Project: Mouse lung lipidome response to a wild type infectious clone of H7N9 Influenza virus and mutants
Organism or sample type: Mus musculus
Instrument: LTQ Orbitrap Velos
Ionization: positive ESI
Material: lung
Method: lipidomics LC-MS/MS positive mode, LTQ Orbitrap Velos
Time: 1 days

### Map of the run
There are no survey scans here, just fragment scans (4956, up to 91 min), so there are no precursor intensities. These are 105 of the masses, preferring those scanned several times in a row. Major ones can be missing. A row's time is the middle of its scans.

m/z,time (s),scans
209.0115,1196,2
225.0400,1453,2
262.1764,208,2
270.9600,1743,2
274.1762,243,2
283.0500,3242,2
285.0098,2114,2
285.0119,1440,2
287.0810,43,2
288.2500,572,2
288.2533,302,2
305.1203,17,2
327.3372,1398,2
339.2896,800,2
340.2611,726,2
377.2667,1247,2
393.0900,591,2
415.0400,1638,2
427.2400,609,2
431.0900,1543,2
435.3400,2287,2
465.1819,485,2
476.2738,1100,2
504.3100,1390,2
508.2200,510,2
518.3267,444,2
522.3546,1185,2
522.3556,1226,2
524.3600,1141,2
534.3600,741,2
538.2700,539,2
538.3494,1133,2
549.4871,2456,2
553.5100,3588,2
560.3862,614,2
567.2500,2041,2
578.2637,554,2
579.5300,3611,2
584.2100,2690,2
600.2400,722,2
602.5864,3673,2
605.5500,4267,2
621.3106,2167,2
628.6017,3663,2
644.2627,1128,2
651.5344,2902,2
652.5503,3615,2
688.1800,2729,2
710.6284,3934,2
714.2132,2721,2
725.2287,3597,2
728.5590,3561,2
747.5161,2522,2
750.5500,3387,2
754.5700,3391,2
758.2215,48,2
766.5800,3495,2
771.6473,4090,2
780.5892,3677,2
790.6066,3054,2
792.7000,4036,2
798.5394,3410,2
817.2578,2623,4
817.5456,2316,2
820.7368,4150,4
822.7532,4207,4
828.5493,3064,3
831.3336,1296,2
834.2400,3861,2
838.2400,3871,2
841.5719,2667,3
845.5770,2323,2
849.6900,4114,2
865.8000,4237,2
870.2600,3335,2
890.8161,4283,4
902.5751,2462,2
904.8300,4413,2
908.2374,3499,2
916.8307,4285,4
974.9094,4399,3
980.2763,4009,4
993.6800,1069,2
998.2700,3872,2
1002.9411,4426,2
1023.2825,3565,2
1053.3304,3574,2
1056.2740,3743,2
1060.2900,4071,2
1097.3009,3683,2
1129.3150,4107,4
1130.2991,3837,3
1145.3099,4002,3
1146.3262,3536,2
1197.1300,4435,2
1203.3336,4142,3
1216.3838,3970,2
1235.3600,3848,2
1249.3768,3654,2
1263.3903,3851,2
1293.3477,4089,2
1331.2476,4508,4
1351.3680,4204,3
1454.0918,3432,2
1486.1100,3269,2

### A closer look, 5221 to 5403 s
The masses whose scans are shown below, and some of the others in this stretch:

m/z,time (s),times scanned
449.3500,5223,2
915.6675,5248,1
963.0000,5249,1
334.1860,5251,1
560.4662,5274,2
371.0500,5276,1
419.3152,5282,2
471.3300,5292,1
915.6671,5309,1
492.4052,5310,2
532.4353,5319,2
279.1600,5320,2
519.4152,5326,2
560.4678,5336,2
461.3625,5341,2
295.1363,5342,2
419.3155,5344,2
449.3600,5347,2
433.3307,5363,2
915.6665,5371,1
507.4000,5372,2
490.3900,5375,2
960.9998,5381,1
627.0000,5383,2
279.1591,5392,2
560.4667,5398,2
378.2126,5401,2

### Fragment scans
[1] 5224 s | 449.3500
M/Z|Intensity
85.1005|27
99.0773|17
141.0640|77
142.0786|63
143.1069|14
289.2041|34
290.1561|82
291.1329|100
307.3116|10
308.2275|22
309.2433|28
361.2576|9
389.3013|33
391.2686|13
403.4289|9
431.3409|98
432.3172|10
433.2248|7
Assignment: Neutral losses: H2O to 431.3409. By mass alone: 143.1069 C8H15O2+, 85.1005 C6H13+. Formula: undetermined. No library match.

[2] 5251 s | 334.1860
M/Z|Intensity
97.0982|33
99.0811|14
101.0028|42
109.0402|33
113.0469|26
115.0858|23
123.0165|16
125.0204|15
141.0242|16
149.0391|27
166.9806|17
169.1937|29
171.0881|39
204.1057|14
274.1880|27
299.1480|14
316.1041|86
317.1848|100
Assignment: By mass alone: 109.0402 C5H5N2O+, 99.0811 C6H11O+. Formula: undetermined. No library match.

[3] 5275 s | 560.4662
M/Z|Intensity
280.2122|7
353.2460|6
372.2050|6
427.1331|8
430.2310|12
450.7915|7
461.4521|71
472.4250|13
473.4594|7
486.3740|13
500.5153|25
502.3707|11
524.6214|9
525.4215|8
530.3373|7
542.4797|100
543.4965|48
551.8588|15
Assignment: Best ion formula, uncertain: C35H62NO4+. A better scan would help confirm this. Much of the strong signal is not assigned to this ion.

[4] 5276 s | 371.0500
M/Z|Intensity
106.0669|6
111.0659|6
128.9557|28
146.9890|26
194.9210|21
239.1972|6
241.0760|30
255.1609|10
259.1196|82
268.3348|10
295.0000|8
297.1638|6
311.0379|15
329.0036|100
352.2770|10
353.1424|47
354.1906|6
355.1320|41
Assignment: Neutral losses: C3H6 to 329.0036. By mass alone: 111.0659 C4H7N4+. Formula: undetermined. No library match.

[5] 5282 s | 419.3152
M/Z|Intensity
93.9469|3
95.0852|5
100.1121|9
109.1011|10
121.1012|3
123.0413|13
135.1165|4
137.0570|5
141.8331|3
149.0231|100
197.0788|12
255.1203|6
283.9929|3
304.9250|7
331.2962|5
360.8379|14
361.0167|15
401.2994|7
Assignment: [M+H]+ of C26H42O4; a weak lead is Diisononyl phthalate, CC(C)CCCCCCOC(=O)c1ccccc1C(=O)OCCCCCCC(C)C or something close to it. (p = 0.55).
Structure candidates for C26H42O4 [M+H]+, most likely first: 0.50 Diisononyl phthalate, CC(C)CCCCCCOC(=O)c1ccccc1C(=O)OCCCCCCC(C)C | 0.50 other
Annotated peaks: m/z 149.0231 C8H5O3+ | m/z 109.1011 C8H13+ | m/z 95.0852 C7H11+

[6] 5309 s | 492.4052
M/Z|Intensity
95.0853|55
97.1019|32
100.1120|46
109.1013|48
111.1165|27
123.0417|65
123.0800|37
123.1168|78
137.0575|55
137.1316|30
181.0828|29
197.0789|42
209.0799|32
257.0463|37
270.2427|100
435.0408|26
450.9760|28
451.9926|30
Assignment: Best ion formula, uncertain: C30H54NO4+.

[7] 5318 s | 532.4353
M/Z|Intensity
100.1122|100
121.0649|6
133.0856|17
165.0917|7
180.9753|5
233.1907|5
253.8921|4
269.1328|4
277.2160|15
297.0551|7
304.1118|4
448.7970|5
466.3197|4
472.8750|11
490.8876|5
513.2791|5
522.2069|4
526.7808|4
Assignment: Best ion formula, uncertain: C33H58NO4+. A better scan would help confirm this. (p = 0.74).
Annotated peaks: m/z 277.2160 C18H29O2+ | m/z 233.1907 C16H25O+ | m/z 165.0917 C10H13O2+ | m/z 121.0649 C8H9O+ | m/z 100.1122 C6H14N+

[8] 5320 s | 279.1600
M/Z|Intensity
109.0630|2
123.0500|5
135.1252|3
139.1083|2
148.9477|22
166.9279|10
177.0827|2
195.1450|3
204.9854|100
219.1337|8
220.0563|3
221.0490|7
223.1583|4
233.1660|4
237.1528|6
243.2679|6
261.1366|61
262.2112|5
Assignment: Best ion formula, uncertain: C16H23O4+. A better scan would help confirm this. Much of the strong signal is not assigned to this ion.

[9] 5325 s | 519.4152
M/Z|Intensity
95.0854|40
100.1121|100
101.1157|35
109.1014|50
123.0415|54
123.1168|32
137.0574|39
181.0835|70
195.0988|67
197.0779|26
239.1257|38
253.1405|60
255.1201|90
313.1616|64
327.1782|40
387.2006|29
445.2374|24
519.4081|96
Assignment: By mass alone: 123.1168 C9H15+, 109.1014 C8H13+, 100.1121 C6H14N+, 95.0854 C7H11+. Formula: undetermined. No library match.

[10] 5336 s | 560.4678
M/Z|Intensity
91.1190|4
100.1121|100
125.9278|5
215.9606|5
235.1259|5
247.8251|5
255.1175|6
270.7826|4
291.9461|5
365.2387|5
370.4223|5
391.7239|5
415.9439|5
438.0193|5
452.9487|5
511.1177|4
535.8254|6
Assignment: Best ion formula, uncertain: C35H62NO4+. (p = 0.66).
Annotated peaks: m/z 100.1121 C6H14N+

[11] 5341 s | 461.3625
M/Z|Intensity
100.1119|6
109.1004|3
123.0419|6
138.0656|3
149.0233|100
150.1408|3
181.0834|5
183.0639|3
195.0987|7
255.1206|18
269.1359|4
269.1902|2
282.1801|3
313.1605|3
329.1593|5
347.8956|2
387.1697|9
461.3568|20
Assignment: Ion C29H49O4+, likely [M+H]+ of C29H48O4; structure open. (p = 0.86). Class: Benzene and substituted derivatives. A better scan would help confirm this.
Structure candidates for C29H48O4 [M+H]+, most likely first: 0.13 1-O-decyl 2-O-undecyl benzene-1,2-dicarboxylate, CCCCCCCCCCCOC(=O)c1ccccc1C(=O)OCCCCCCCCCC | 0.08 2-henicosoxycarbonylbenzoic acid, CCCCCCCCCCCCCCCCCCCCCOC(=O)c1ccccc1C(=O)O | 0.79 other
Annotated peaks: m/z 149.0233 C8H5O3+

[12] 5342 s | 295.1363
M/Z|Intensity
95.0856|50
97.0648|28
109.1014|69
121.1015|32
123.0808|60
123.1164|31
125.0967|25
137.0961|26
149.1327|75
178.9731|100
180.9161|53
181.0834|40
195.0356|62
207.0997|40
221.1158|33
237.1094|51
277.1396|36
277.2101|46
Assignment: By mass alone: 149.1327 C11H17+, 125.0967 C8H13O+, 123.1164 C9H15+, 123.0808 C8H11O+, 121.1015 C9H13+, 109.1014 C8H13+, 95.0856 C7H11+. Formula: undetermined. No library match.

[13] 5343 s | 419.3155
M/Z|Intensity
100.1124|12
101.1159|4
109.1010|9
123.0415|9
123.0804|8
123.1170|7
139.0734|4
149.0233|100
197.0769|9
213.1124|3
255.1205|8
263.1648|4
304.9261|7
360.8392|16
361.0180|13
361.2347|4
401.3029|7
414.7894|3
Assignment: [M+H]+ of C26H42O4; a weak lead is Diisononyl phthalate, CC(C)CCCCCCOC(=O)c1ccccc1C(=O)OCCCCCCC(C)C or something close to it. (p = 0.55).
Structure candidates for C26H42O4 [M+H]+, most likely first: 0.50 Diisononyl phthalate, CC(C)CCCCCCOC(=O)c1ccccc1C(=O)OCCCCCCC(C)C | 0.50 other
Annotated peaks: m/z 149.0233 C8H5O3+ | m/z 123.1170 C9H15+ | m/z 123.0804 C8H11O+ | m/z 109.1010 C8H13+

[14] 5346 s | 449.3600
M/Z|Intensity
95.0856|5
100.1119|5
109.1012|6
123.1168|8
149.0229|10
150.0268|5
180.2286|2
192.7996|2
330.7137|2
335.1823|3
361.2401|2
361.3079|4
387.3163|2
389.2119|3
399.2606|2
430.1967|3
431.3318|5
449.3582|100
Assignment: Best ion formula, uncertain: C26H50NaO4+.

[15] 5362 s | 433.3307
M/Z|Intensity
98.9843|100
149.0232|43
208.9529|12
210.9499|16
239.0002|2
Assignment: Best ion formula, uncertain: C27H45O4+. Much of the strong signal is not assigned to this ion.

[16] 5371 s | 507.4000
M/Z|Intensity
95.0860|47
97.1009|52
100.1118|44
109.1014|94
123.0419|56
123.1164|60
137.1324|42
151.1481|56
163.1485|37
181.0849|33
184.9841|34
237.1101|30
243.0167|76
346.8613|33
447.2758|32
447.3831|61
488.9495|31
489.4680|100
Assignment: By mass alone: 163.1485 C12H19+, 151.1481 C11H19+, 137.1324 C10H17+, 123.1164 C9H15+, 109.1014 C8H13+, 100.1118 C6H14N+, 97.1009 C7H13+, 95.0860 C7H11+. Formula: undetermined. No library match.

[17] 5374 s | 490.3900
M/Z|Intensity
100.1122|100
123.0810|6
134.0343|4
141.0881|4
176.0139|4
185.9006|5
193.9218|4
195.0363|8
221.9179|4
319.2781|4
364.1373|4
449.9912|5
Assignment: Best ion formula, uncertain: C30H52NO4+. A better scan would help confirm this. (p = 0.81).
Annotated peaks: m/z 123.0810 C8H11O+ | m/z 100.1122 C6H14N+

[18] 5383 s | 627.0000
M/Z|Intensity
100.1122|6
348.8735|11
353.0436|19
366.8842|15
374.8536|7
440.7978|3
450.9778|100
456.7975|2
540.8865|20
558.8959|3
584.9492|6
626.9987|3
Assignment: Reads as inorganic or metal-containing ion. (p = 0.80)

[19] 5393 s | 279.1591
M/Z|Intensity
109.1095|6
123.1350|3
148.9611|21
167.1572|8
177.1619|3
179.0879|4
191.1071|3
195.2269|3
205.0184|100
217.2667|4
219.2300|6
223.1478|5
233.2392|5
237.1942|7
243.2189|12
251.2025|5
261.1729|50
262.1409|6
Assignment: The ion is C16H23O4+. A better scan would help confirm this. Much of the strong signal is not assigned to this ion.

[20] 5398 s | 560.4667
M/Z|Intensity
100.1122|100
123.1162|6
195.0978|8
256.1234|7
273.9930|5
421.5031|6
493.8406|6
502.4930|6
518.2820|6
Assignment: Best ion formula, uncertain: C35H62NO4+. (p = 0.80).
Annotated peaks: m/z 123.1162 C9H15+ | m/z 100.1122 C6H14N+

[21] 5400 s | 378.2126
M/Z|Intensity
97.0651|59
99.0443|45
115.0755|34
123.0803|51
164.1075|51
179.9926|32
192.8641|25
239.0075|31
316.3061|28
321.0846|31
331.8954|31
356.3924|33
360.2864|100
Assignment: Best ion formula, uncertain: C17H32NO8+. The call may need more than this one scan.

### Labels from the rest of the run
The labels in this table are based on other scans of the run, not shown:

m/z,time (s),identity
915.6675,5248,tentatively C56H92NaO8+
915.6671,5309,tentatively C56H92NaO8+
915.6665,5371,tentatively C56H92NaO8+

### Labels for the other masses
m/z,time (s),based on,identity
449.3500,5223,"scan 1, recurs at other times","no label (perhaps background, or a peak's tail)"
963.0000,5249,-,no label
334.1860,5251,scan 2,no label
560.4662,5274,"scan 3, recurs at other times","tentatively C35H62NO4+ (the spectrum may be mixed) (perhaps background, or a peak's tail)"
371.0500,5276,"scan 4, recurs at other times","no label (perhaps background, or a peak's tail)"
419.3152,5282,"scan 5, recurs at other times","tentatively Diisononyl phthalate or an isomer, C26H42O4 [M+H]+, usually a lab contaminant (perhaps background, or a peak's tail)"
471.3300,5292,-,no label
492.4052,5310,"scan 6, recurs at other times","tentatively C30H54NO4+ (perhaps background, or a peak's tail)"
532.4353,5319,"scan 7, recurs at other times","tentatively C33H58NO4+ (perhaps background, or a peak's tail)"
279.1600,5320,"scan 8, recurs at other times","tentatively C16H23O4+ (the spectrum may be mixed) (perhaps background, or a peak's tail)"
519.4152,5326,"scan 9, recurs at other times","no label (perhaps background, or a peak's tail)"
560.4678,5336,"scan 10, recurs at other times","tentatively C35H62NO4+ (perhaps background, or a peak's tail)"
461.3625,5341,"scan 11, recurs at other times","probably C29H48O4 [M+H]+ (perhaps background, or a peak's tail)"
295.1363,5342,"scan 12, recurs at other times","no label (perhaps background, or a peak's tail)"
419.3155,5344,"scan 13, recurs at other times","tentatively Diisononyl phthalate or an isomer, C26H42O4 [M+H]+, usually a lab contaminant (perhaps background, or a peak's tail)"
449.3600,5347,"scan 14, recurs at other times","tentatively C26H50NaO4+ (perhaps background, or a peak's tail)"
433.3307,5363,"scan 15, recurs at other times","tentatively C27H45O4+ (the spectrum may be mixed) (perhaps background, or a peak's tail)"
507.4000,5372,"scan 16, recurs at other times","no label (perhaps background, or a peak's tail)"
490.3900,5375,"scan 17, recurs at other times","tentatively C30H52NO4+ (perhaps background, or a peak's tail)"
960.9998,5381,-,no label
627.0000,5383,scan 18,probably an inorganic or metal-containing ion
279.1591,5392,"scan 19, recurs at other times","probably C16H23O4+ (the spectrum may be mixed) (perhaps background, or a peak's tail)"
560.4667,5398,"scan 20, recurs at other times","tentatively C35H62NO4+ (perhaps background, or a peak's tail)"
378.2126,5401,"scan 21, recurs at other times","tentatively C17H32NO8+ (perhaps background, or a peak's tail)"